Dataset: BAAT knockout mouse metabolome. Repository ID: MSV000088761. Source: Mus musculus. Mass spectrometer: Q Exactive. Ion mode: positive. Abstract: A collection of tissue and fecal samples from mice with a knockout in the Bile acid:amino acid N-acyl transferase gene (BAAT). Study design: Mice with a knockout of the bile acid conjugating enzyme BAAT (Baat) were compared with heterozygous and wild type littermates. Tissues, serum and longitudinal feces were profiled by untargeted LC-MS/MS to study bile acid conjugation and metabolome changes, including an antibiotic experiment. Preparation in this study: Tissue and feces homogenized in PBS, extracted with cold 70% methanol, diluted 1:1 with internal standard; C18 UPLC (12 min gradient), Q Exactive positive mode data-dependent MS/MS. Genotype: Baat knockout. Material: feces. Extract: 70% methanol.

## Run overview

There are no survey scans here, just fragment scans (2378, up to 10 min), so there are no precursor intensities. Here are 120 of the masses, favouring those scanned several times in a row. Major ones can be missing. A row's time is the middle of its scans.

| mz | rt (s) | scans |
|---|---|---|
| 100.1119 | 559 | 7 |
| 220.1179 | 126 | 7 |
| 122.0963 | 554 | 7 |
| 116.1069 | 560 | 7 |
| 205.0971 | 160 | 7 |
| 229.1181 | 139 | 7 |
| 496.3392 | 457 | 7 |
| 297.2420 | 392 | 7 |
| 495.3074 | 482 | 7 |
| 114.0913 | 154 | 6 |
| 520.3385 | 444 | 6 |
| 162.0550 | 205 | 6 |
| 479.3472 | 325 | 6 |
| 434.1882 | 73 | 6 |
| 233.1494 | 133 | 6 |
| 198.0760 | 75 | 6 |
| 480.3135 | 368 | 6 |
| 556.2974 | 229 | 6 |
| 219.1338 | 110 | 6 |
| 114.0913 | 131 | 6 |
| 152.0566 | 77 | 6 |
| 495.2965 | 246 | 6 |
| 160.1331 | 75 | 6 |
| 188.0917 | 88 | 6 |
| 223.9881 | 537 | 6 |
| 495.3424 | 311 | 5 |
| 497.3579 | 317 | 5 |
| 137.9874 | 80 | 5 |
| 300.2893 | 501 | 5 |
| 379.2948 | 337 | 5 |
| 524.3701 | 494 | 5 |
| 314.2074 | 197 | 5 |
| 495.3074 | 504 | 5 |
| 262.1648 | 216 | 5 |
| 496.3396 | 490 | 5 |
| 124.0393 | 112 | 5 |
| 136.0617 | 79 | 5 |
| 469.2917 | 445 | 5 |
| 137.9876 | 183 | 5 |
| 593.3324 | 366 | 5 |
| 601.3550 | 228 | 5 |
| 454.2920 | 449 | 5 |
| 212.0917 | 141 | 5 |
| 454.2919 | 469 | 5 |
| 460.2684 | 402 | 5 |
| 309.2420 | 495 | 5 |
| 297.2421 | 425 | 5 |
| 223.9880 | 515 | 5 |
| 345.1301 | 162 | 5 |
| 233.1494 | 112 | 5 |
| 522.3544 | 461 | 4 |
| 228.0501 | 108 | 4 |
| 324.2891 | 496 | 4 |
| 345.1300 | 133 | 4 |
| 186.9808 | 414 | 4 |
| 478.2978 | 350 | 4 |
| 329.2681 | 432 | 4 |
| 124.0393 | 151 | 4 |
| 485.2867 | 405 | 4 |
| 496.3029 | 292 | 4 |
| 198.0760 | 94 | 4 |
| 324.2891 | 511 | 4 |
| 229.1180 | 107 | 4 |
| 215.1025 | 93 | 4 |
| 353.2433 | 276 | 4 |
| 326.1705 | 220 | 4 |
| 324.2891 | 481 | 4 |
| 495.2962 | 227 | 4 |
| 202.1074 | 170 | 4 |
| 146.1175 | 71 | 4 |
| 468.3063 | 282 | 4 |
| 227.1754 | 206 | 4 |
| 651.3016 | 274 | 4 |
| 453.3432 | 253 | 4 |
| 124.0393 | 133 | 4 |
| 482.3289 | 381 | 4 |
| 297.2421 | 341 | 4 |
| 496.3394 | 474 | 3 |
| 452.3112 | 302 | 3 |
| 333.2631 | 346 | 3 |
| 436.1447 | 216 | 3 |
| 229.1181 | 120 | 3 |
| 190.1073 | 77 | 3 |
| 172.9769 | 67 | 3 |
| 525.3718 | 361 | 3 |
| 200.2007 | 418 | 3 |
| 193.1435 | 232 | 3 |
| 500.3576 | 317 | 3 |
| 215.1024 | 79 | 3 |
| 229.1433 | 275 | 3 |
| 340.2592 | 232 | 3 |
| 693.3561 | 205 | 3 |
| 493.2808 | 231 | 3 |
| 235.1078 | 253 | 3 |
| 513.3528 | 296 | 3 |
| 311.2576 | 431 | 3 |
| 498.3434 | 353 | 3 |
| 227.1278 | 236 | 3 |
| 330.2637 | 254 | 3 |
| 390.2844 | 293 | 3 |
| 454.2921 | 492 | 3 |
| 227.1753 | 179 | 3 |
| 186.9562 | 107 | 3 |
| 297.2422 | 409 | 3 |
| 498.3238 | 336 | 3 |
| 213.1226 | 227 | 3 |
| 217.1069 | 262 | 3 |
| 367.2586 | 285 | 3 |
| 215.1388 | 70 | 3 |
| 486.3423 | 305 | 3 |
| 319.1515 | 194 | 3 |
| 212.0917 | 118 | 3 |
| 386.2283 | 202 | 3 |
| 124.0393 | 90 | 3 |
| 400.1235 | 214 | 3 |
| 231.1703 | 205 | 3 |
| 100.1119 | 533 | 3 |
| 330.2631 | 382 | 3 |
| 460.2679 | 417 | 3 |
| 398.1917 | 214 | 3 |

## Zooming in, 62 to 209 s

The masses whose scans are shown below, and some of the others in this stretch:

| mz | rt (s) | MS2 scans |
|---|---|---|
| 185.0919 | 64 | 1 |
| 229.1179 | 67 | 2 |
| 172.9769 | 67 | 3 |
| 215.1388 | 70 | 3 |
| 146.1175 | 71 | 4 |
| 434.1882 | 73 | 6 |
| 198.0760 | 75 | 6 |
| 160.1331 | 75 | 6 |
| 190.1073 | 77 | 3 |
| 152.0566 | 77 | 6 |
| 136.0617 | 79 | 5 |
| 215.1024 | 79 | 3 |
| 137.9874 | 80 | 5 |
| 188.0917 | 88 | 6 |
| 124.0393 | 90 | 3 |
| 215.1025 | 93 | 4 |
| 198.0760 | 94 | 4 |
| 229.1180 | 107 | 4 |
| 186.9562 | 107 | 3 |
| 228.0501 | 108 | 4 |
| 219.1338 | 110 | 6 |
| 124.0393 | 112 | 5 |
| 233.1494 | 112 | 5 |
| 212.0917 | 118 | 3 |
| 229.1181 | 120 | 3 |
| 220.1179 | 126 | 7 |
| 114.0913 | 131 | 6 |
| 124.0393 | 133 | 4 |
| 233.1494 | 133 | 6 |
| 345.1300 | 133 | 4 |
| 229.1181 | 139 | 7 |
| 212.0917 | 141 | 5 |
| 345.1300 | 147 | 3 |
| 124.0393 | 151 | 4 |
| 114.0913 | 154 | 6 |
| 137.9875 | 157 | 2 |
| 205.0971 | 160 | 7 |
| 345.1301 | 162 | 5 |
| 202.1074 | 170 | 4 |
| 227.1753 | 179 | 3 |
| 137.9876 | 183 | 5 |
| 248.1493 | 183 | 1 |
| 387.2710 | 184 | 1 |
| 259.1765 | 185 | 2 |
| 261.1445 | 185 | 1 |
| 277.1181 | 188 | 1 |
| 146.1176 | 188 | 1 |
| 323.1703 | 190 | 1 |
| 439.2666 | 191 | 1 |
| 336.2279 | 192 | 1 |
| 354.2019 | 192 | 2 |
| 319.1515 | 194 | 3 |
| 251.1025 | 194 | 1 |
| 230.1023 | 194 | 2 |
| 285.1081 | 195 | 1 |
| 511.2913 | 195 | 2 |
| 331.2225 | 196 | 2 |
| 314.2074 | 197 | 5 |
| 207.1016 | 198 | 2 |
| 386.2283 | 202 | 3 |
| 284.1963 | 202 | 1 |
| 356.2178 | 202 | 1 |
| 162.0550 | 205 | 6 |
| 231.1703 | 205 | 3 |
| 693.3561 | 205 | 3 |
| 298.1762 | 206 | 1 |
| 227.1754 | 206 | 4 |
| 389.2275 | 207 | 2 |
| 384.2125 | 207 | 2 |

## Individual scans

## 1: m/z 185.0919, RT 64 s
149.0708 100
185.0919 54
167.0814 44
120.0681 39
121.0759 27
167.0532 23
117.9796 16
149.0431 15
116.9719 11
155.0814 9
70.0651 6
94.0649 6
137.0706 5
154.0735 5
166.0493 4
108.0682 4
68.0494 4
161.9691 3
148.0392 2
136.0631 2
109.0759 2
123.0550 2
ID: C8H13N2O3+; most likely C8H12N2O3 as [M+H]+. No structure assigned. Likely class: Diazines.
Assigned peaks:
  185.0919 = C8H13N2O3+ (precursor)
  167.0814 = C8H11N2O2+
  155.0814 = C7H11N2O2+
  149.0708 = C8H9N2O+
  137.0706 = C7H9N2O+
  121.0759 = C7H9N2+
  120.0681 = C7H8N2+•
  94.0649 = C6H8N+
  70.0651 = C4H8N+
Possible structures for C8H12N2O3 [M+H]+ (probability):
  1-[5-(2-hydroxyethyl)pyrazin-2-yl]ethane-1,2-diol, OCCc1cnc(C(O)CO)cn1 (in silico) 0.12
  none of these 0.88

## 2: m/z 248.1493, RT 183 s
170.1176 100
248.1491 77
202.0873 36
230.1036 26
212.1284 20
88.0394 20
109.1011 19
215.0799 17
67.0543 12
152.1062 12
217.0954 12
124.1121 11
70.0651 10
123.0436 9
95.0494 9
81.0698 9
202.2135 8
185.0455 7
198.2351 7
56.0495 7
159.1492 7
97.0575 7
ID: Precursor loses 2 H2O to 212.1284. Low-mass fragments fit 170.1176 C9H16NO2+, 124.1121 C8H14N+, 109.1011 C8H13+, 88.0394 C3H6NO2+, 81.0698 C6H9+, 70.0651 C4H8N+, 67.0543 C5H7+, 56.0495 C3H6N+.

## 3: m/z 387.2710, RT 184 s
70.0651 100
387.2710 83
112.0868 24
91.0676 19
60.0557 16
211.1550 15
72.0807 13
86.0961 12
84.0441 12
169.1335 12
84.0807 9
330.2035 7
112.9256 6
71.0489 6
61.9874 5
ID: C17H35N6O4+; most likely C17H34N6O4 as [M+H]+. No structure assigned. Likely class: Polypeptides.
Assigned peaks:
  387.2710 = C17H35N6O4+ (precursor)
  211.1550 = C10H19N4O+
  169.1335 = C9H17N2O+
  112.0868 = C5H10N3+
  86.0961 = C5H12N+
  84.0807 = C5H10N+
  84.0441 = C4H6NO+
  72.0807 = C4H10N+
  71.0489 = C4H7O+
  70.0651 = C4H8N+

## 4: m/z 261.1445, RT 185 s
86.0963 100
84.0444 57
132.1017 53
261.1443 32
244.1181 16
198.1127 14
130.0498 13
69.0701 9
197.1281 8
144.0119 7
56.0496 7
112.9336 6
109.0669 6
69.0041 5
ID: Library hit: gamma-Glutamylleucine; C11H20N2O5; [M+H]+; CC(C)CC(NC(=O)CCC(N)C(=O)O)C(=O)O. A positional isomer or stereoisomer could give the same spectrum.
Assigned peaks:
  261.1443 = C11H21N2O5+ (precursor)
  244.1181 = C11H18NO5+
  198.1127 = C10H16NO3+
  132.1017 = C6H14NO2+
  130.0498 = C5H8NO3+
  86.0963 = C5H12N+
  84.0444 = C4H6NO+
  56.0496 = C3H6N+

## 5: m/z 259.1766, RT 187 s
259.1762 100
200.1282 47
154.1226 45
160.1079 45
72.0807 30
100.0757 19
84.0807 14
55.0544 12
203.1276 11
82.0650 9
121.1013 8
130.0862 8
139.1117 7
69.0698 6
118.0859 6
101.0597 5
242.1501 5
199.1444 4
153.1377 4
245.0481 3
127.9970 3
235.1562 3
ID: C11H23N4O3+; most likely C11H22N4O3 as [M+H]+. No structure assigned. Likely class: Carboxylic acids and derivatives.
Assigned peaks:
  259.1762 = C11H23N4O3+ (precursor)
  242.1501 = C11H20N3O3+
  200.1282 = C10H18NO3+
  199.1444 = C10H19N2O2+
  160.1079 = C6H14N3O2+
  154.1226 = C9H16NO+
  153.1377 = C9H17N2+
  139.1117 = C9H15O+
  130.0862 = C6H12NO2+
  121.1013 = C9H13+
  118.0859 = C5H12NO2+
  101.0597 = C5H9O2+
  100.0757 = C5H10NO+
  84.0807 = C5H10N+
  82.0650 = C5H8N+
  72.0807 = C4H10N+
  69.0698 = C5H9+
  55.0544 = C4H7+
Possible structures for C11H22N4O3 [M+H]+ (probability):
  CC(C)C(NC(=O)CCCCNC(=N)N)C(=O)O (in silico) 0.18
  5-[5-(diaminomethylideneamino)pentanoylamino]pentanoic acid, NC(N)=NCCCCC(=O)NCCCCC(=O)O 0.04
  none of these 0.78

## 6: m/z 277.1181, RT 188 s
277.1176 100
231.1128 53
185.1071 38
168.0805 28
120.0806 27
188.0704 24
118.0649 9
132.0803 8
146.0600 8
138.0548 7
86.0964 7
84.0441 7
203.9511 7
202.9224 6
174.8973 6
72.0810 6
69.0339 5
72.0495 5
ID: C14H17N2O4+; most likely C14H16N2O4 as [M+H]+. No structure assigned. Likely class: Carboxylic acids and derivatives.
Assigned peaks:
  277.1176 = C14H17N2O4+ (precursor)
  231.1128 = C13H15N2O2+
  188.0704 = C11H10NO2+
  185.1071 = C12H13N2+
  168.0805 = C12H10N+
  146.0600 = C9H8NO+
  138.0548 = C7H8NO2+
  132.0803 = C9H10N+
  120.0806 = C8H10N+
  118.0649 = C8H8N+
  86.0964 = C5H12N+
  84.0441 = C4H6NO+
  72.0810 = C4H10N+
  69.0339 = C4H5O+
Possible structures for C14H16N2O4 [M+H]+ (probability):
  N#CCCC(NC(Cc1ccccc1)C(=O)O)C(=O)O (in silico) 0.09
  2-(1-carboxyethylamino)-3-(1H-indol-3-yl)propanoic acid, CC(NC(Cc1c[nH]c2ccccc12)C(=O)O)C(=O)O 0.04
  none of these 0.87

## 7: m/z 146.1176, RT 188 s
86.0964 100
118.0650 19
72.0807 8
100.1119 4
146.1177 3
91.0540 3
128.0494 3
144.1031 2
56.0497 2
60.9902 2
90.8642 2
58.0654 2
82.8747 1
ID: Ion formula C7H16NO2+; adduct and structure open.
Assigned peaks:
  146.1177 = C7H16NO2+ (precursor)
  100.1119 = C6H14N+
  86.0964 = C5H12N+
  72.0807 = C4H10N+

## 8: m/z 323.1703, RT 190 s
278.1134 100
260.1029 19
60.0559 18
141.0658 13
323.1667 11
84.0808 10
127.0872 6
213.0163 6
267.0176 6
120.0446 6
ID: Ion formula C15H23N4O4+; adduct and structure open.
Assigned peaks:
  278.1134 = C13H16N3O4+
  260.1029 = C13H14N3O3+
  141.0658 = C6H9N2O2+
  127.0872 = C6H11N2O+
  120.0446 = C7H6NO+
  84.0808 = C5H10N+

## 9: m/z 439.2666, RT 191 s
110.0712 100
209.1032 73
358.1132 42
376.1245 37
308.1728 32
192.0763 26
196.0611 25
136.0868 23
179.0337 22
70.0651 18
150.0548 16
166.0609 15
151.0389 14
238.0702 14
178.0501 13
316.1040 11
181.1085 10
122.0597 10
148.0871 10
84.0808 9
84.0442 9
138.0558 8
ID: Low-mass fragments fit 148.0871 C8H10N3+, 136.0868 C7H10N3+, 122.0597 C7H8NO+, 110.0712 C5H8N3+, 84.0808 C5H10N+, 84.0442 C4H6NO+, 70.0651 C4H8N+.

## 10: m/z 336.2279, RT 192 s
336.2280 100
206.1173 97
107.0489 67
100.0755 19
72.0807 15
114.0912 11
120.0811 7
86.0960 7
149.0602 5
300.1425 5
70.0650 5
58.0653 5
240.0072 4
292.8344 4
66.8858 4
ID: C18H30N3O3+; most likely C18H29N3O3 as [M+H]+. No structure assigned. Likely class: Phenols.
Assigned peaks:
  336.2280 = C18H30N3O3+ (precursor)
  206.1173 = C12H16NO2+
  149.0602 = C9H9O2+
  120.0811 = C8H10N+
  114.0912 = C6H12NO+
  107.0489 = C7H7O+
  100.0755 = C5H10NO+
  86.0960 = C5H12N+
  72.0807 = C4H10N+
  70.0650 = C4H8N+
  58.0653 = C3H8N+
Possible structures for C18H29N3O3 [M+H]+ (probability):
  CC(=O)NCCCCNCCCNC(=O)CCc1ccc(O)cc1 (in silico) 0.20
  CC(=O)NCCCNCCCCNC(=O)CCc1ccc(O)cc1 (in silico) 0.03
  none of these 0.77

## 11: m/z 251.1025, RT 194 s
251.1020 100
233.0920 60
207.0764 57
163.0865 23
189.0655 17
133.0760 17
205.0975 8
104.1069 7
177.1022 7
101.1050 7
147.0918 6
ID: Ion formula C12H15N2O4+; adduct and structure open.
Assigned peaks:
  251.1020 = C12H15N2O4+ (precursor)
  233.0920 = C12H13N2O3+
  207.0764 = C10H11N2O3+
  205.0975 = C11H13N2O2+
  189.0655 = C10H9N2O2+
  177.1022 = C10H13N2O+
  163.0865 = C9H11N2O+
  147.0918 = C9H11N2+
  133.0760 = C8H9N2+

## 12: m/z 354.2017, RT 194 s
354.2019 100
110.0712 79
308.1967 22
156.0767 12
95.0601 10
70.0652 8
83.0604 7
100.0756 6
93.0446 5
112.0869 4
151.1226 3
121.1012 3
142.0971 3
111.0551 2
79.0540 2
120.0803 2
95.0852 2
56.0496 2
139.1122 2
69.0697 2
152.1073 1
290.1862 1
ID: C17H28N3O5+; most likely C17H27N3O5 as [M+H]+. No structure assigned.
Assigned peaks:
  354.2019 = C17H28N3O5+ (precursor)
  308.1967 = C16H26N3O3+
  156.0767 = C6H10N3O2+
  151.1226 = C9H15N2+
  112.0869 = C5H10N3+
  110.0712 = C5H8N3+
  100.0756 = C5H10NO+
  95.0601 = C5H7N2+
  93.0446 = C5H5N2+
  83.0604 = C4H7N2+
  70.0652 = C4H8N+
Possible structures for C17H27N3O5 [M+H]+ (probability):
  O=C(O)CCCCCCCCCC(=O)NC(Cc1cnc[nH]1)C(=O)O (in silico) 0.17
  none of these 0.83

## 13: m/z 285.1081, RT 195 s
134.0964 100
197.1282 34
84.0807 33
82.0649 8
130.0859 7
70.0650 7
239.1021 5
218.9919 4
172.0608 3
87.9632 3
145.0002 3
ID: Best formula C12H16N2O6 as [M+H]+; not identified further.
Assigned peaks:
  239.1021 = C11H15N2O4+
  197.1282 = C10H17N2O2+
  134.0964 = C9H12N+
  130.0859 = C6H12NO2+
  84.0807 = C5H10N+
  82.0649 = C5H8N+
  70.0650 = C4H8N+

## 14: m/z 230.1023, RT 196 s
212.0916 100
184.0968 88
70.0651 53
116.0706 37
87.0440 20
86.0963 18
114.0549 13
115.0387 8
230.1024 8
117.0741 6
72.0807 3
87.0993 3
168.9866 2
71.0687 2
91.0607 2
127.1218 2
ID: C10H16NO5+; most likely C10H15NO5 as [M+H]+. No structure assigned.
Assigned peaks:
  230.1024 = C10H16NO5+ (precursor)
  212.0916 = C10H14NO4+
  184.0968 = C9H14NO3+
  116.0706 = C5H10NO2+
  115.0387 = C5H7O3+
  114.0549 = C5H8NO2+
  87.0440 = C4H7O2+
  86.0963 = C5H12N+
  70.0651 = C4H8N+
Possible structures for C10H15NO5 [M+H]+ (probability):
  1-(4-carboxybutanoyl)pyrrolidine-2-carboxylic acid, O=C(O)CCCC(=O)N1CCCC1C(=O)O 0.16
  CC(CC(=O)O)C(=O)N1CCCC1C(=O)O 0.16
  1-[(3R)-3-carboxybutanoyl]pyrrolidine-2-carboxylic acid, CC(CC(=O)N1CCCC1C(=O)O)C(=O)O 0.16
  none of these 0.52

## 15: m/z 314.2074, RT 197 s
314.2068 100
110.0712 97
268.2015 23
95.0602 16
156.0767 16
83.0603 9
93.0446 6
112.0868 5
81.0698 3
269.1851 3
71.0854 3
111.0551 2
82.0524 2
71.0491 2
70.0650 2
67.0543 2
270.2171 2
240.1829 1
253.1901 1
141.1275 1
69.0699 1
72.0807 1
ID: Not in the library, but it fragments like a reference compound (CCCCCC(CC)NC(Cc1cnc[nH]1)C(=O)O) offset by +46.0055 = +CH2O2. 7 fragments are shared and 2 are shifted. That gives C15H27N3O4 ([M+H]+). Treat the relationship as a lead only.
Assigned peaks:
  314.2068 = C15H28N3O4+ (precursor)
  270.2171 = C14H28N3O2+
  268.2015 = C14H26N3O2+
  156.0767 = C6H10N3O2+
  112.0868 = C5H10N3+
  110.0712 = C5H8N3+
  95.0602 = C5H7N2+
  93.0446 = C5H5N2+
  83.0603 = C4H7N2+
  71.0854 = C5H11+

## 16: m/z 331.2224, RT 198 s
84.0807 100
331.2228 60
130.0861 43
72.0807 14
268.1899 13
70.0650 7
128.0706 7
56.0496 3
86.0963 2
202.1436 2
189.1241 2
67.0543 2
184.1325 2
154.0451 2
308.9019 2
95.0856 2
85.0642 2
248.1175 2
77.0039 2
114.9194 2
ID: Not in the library, but it fragments like Lys-C8:0 (CCCCCCCC(=O)NC(CCCCN)C(=O)O) offset by +58.0055 = +C2H2O2. (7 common, 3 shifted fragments) Likely C16H30N2O5, observed as [M+H]+. The scaffold is a hypothesis.
Assigned peaks:
  331.2228 = C16H31N2O5+ (precursor)
  268.1899 = C15H26NO3+
  202.1436 = C10H20NO3+
  184.1325 = C10H18NO2+
  130.0861 = C6H12NO2+
  128.0706 = C6H10NO2+
  86.0963 = C5H12N+
  84.0807 = C5H10N+
  72.0807 = C4H10N+
  70.0650 = C4H8N+
  67.0543 = C5H7+

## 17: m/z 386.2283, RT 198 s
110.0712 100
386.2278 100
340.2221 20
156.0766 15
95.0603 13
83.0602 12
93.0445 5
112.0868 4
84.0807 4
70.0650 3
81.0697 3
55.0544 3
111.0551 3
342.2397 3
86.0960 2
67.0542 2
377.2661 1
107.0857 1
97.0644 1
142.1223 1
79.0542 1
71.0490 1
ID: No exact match. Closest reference: a known compound, CCCCCC(C)NC(Cc1cnc[nH]1)C(=O)O ([M+H]+ 254.1863), shifted by +132.0423 (+C5H8O4). (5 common, 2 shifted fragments) Formula C18H31N3O6, [M+H]+. The scaffold is a hypothesis.
Assigned peaks:
  386.2278 = C18H32N3O6+ (precursor)
  340.2221 = C17H30N3O4+
  156.0766 = C6H10N3O2+
  112.0868 = C5H10N3+
  110.0712 = C5H8N3+
  95.0603 = C5H7N2+
  93.0445 = C5H5N2+
  83.0602 = C4H7N2+

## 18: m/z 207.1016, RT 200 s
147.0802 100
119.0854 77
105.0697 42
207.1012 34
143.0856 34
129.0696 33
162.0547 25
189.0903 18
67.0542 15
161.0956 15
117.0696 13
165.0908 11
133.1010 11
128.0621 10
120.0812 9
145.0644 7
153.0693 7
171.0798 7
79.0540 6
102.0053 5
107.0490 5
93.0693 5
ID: Ion formula C12H15O3+; adduct and structure open.
Assigned peaks:
  207.1012 = C12H15O3+ (precursor)
  189.0903 = C12H13O2+
  171.0798 = C12H11O+
  165.0908 = C10H13O2+
  161.0956 = C11H13O+
  153.0693 = C12H9+
  147.0802 = C10H11O+
  145.0644 = C10H9O+
  143.0856 = C11H11+
  133.1010 = C10H13+
  129.0696 = C10H9+
  128.0621 = C10H8+•
  119.0854 = C9H11+
  117.0696 = C9H9+
  107.0490 = C7H7O+
  105.0697 = C8H9+
  93.0693 = C7H9+
  79.0540 = C6H7+
  67.0542 = C5H7+

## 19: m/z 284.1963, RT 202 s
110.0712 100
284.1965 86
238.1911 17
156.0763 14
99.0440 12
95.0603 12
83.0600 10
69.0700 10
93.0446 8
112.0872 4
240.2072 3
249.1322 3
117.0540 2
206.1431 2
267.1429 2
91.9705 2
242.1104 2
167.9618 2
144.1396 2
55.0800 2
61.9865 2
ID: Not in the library, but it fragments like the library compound (CCCCCC(CC)NC(Cc1cnc[nH]1)C(=O)O) offset by +15.9949 = +O. 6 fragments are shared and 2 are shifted. Likely C14H25N3O3, observed as [M+H]+. Likely change: an extra oxygen (hydroxylated or oxidized form). The link is tentative.
Assigned peaks:
  284.1965 = C14H26N3O3+ (precursor)
  240.2072 = C13H26N3O+
  238.1911 = C13H24N3O+
  156.0763 = C6H10N3O2+
  112.0872 = C5H10N3+
  110.0712 = C5H8N3+
  95.0603 = C5H7N2+
  93.0446 = C5H5N2+
  83.0600 = C4H7N2+

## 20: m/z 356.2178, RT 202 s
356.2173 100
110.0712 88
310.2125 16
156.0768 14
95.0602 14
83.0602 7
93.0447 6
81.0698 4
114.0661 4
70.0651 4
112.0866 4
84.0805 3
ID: C17H30N3O5+; most likely C17H29N3O5 as [M+H]+. No structure assigned.
Assigned peaks:
  356.2173 = C17H30N3O5+ (precursor)
  310.2125 = C16H28N3O3+
  156.0768 = C6H10N3O2+
  114.0661 = C4H8N3O+
  112.0866 = C5H10N3+
  110.0712 = C5H8N3+
  95.0602 = C5H7N2+
  93.0447 = C5H5N2+
  83.0602 = C4H7N2+
  81.0698 = C6H9+
  70.0651 = C4H8N+

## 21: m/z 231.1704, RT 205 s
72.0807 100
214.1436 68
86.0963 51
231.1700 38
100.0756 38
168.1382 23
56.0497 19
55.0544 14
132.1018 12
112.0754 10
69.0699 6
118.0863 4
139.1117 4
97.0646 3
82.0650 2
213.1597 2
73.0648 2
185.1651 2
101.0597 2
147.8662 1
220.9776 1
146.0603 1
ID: C11H23N2O3+; most likely C11H22N2O3 as [M+H]+. No structure assigned. Likely class: Carboxylic acids and derivatives.
Assigned peaks:
  231.1700 = C11H23N2O3+ (precursor)
  214.1436 = C11H20NO3+
  168.1382 = C10H18NO+
  132.1018 = C6H14NO2+
  118.0863 = C5H12NO2+
  112.0754 = C6H10NO+
  100.0756 = C5H10NO+
  86.0963 = C5H12N+
  72.0807 = C4H10N+
  69.0699 = C5H9+
  56.0497 = C3H6N+
  55.0544 = C4H7+
Possible structures for C11H22N2O3 [M+H]+ (probability):
  Valylleucine, CC(C)CC(NC(=O)C(N)C(C)C)C(=O)O 0.15
  ValylIsoleucine, CCC(C)C(NC(=O)C(N)C(C)C)C(=O)O 0.09
  none of these 0.76

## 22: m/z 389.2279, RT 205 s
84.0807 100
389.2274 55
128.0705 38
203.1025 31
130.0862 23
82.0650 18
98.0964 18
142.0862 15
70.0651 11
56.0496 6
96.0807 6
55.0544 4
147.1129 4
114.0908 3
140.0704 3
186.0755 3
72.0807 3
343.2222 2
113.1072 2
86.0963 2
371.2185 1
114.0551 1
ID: C18H33N2O7+; most likely C18H32N2O7 as [M+H]+. No structure assigned. Likely class: Carboxylic acids and derivatives.
Assigned peaks:
  389.2274 = C18H33N2O7+ (precursor)
  203.1025 = C8H15N2O4+
  142.0862 = C7H12NO2+
  130.0862 = C6H12NO2+
  128.0705 = C6H10NO2+
  98.0964 = C6H12N+
  96.0807 = C6H10N+
  84.0807 = C5H10N+
  82.0650 = C5H8N+
  70.0651 = C4H8N+
  56.0496 = C3H6N+
  55.0544 = C4H7+

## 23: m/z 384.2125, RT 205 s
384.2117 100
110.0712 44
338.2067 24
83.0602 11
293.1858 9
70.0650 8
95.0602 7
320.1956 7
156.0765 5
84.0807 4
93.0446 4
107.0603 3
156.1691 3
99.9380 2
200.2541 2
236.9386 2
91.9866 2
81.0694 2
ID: C18H30N3O6+; most likely C18H29N3O6 as [M+H]+. No structure assigned.
Assigned peaks:
  384.2117 = C18H30N3O6+ (precursor)
  338.2067 = C17H28N3O4+
  320.1956 = C17H26N3O3+
  293.1858 = C16H25N2O3+
  156.0765 = C6H10N3O2+
  110.0712 = C5H8N3+
  107.0603 = C6H7N2+
  95.0602 = C5H7N2+
  93.0446 = C5H5N2+
  84.0807 = C5H10N+
  83.0602 = C4H7N2+
  81.0694 = C6H9+
  70.0650 = C4H8N+
Possible structures for C18H29N3O6 [M+H]+ (probability):
  O=C(O)CCCCCCCCCC(O)C(=O)NC(Cc1cnc[nH]1)C(=O)O (in silico) 0.12
  O=C(CCCCCCCC(=O)OCCCO)NC(Cc1c[nH]cn1)C(=O)O (in silico) 0.03
  none of these 0.85

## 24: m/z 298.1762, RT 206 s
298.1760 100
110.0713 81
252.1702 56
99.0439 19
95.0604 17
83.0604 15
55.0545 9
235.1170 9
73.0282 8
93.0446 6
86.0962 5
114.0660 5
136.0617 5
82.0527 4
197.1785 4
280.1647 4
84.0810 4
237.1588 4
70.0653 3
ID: C14H24N3O4+; most likely C14H23N3O4 as [M+H]+. No structure assigned. Likely class: Carboxylic acids and derivatives.
Assigned peaks:
  298.1760 = C14H24N3O4+ (precursor)
  280.1647 = C14H22N3O3+
  252.1702 = C13H22N3O2+
  237.1588 = C13H21N2O2+
  114.0660 = C4H8N3O+
  110.0713 = C5H8N3+
  99.0439 = C5H7O2+
  95.0604 = C5H7N2+
  93.0446 = C5H5N2+
  86.0962 = C5H12N+
  84.0810 = C5H10N+
  83.0604 = C4H7N2+
  73.0282 = C3H5O2+
  55.0545 = C4H7+
Possible structures for C14H23N3O4 [M+H]+ (probability):
  CCCCCC(O)CC(=O)NC(Cc1cnc[nH]1)C(=O)O (in silico) 0.06
  O=C(CCCCCCCO)NC(Cc1cnc[nH]1)C(=O)O (in silico) 0.04
  none of these 0.90

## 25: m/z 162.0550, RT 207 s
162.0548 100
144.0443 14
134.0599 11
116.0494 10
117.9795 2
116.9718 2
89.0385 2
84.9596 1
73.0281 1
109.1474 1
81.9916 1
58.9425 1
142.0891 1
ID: C9H8NO2+; most likely C9H7NO2 as [M+H]+. No structure assigned. Likely class: Quinolines and derivatives.
Assigned peaks:
  162.0548 = C9H8NO2+ (precursor)
  144.0443 = C9H6NO+
  134.0599 = C8H8NO+
  116.0494 = C8H6N+
  89.0385 = C7H5+
  81.9916 = C3NO2+
  73.0281 = C3H5O2+
Possible structures for C9H7NO2 [M+H]+ (probability):
  Quinoline-4,8-diol, Oc1ccnc2c(O)cccc12 0.06
  quinoline-2,6-diol, Oc1ccc2nc(O)ccc2c1 0.05
  1,5-isoquinolinediol, O=c1[nH]ccc2c(O)cccc12 0.04
  4,6-Dihydroxyquinoline, O=c1cc[nH]c2ccc(O)cc12 0.04
  none of these 0.81

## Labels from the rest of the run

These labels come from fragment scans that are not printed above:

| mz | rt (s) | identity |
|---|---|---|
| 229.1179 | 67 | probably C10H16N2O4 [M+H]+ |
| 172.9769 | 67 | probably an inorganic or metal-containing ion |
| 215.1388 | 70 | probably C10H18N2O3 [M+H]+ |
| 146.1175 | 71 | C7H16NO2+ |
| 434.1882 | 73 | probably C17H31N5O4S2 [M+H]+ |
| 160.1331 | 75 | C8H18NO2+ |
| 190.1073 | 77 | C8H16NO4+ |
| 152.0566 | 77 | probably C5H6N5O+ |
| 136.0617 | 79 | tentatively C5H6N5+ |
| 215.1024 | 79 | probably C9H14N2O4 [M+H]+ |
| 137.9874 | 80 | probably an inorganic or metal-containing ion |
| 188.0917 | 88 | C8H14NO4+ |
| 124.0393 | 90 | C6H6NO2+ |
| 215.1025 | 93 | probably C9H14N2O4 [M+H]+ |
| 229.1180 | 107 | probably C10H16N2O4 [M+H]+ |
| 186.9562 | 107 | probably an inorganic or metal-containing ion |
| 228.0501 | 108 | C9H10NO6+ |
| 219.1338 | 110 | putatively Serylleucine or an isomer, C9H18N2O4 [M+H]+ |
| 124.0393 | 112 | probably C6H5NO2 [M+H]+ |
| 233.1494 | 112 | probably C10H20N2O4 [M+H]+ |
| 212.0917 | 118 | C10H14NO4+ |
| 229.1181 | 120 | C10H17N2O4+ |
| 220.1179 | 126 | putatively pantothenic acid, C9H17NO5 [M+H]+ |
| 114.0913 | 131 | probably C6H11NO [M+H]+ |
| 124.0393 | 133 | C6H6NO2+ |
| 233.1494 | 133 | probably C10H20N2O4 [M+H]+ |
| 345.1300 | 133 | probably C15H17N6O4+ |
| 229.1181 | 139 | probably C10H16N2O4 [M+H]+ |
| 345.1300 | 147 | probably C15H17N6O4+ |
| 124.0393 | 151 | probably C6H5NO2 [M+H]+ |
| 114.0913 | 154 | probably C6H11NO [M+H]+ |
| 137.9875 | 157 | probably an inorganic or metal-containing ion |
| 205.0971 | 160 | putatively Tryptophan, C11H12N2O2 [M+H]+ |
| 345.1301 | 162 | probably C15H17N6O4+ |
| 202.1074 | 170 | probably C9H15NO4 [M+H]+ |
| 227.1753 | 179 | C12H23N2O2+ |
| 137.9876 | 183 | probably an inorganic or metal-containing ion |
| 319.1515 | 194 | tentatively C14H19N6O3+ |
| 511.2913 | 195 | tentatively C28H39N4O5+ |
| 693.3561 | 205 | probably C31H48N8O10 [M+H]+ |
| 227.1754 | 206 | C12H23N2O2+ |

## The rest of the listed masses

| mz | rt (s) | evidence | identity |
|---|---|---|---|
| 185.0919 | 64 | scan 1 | probably C8H12N2O3 [M+H]+ |
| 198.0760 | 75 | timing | probably [M+H-NH3]+ of the molecule that gives 215.1024 (C9H14N2O4) |
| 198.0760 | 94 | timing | probably [M+H-NH3]+ of the molecule that gives 215.1025 (C9H14N2O4) |
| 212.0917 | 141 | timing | probably [M+H-NH3]+ of the molecule that gives 229.1181 (C10H16N2O4) |
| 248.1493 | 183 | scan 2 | unknown |
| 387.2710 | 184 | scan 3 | probably C17H34N6O4 [M+H]+ |
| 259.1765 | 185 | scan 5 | probably C11H22N4O3 [M+H]+ |
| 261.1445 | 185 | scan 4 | putatively gamma-Glutamylleucine or an isomer, C11H20N2O5 [M+H]+ |
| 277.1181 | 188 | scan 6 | probably C14H16N2O4 [M+H]+ |
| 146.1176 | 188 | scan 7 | C7H16NO2+ |
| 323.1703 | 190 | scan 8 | C15H23N4O4+ |
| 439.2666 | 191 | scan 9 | unknown |
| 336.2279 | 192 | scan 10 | probably C18H29N3O3 [M+H]+ |
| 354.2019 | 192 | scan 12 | probably C17H27N3O5 [M+H]+ |
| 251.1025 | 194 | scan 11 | C12H15N2O4+ |
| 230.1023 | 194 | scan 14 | probably C10H15NO5 [M+H]+ |
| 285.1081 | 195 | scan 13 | probably C12H16N2O6 [M+H]+ |
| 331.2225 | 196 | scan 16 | probably C16H30N2O5 [M+H]+ |
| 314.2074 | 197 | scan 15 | probably C15H27N3O4 [M+H]+ |
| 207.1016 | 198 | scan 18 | C12H15O3+ |
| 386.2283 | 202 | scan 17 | probably C18H31N3O6 [M+H]+ |
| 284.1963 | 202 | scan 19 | probably C14H25N3O3 [M+H]+ |
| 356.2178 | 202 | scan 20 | probably C17H29N3O5 [M+H]+ |
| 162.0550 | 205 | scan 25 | probably C9H7NO2 [M+H]+ |
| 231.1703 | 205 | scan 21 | probably C11H22N2O3 [M+H]+ |
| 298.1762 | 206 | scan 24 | probably C14H23N3O4 [M+H]+ |
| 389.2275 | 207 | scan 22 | probably C18H32N2O7 [M+H]+ |
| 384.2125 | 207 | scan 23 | probably C18H29N3O6 [M+H]+ |

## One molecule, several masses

- At 79 s, 2 masses probably come from one molecule, C9H14N2O4: 215.1024 [M+H]+ and 198.0760 [M+H-NH3]+.
- At 93 s, 2 masses probably come from one molecule, C9H14N2O4: 215.1025 [M+H]+ and 198.0760 [M+H-NH3]+.
- At 139 s, 2 masses probably come from one molecule, C10H16N2O4: 229.1181 [M+H]+ and 212.0917 [M+H-NH3]+.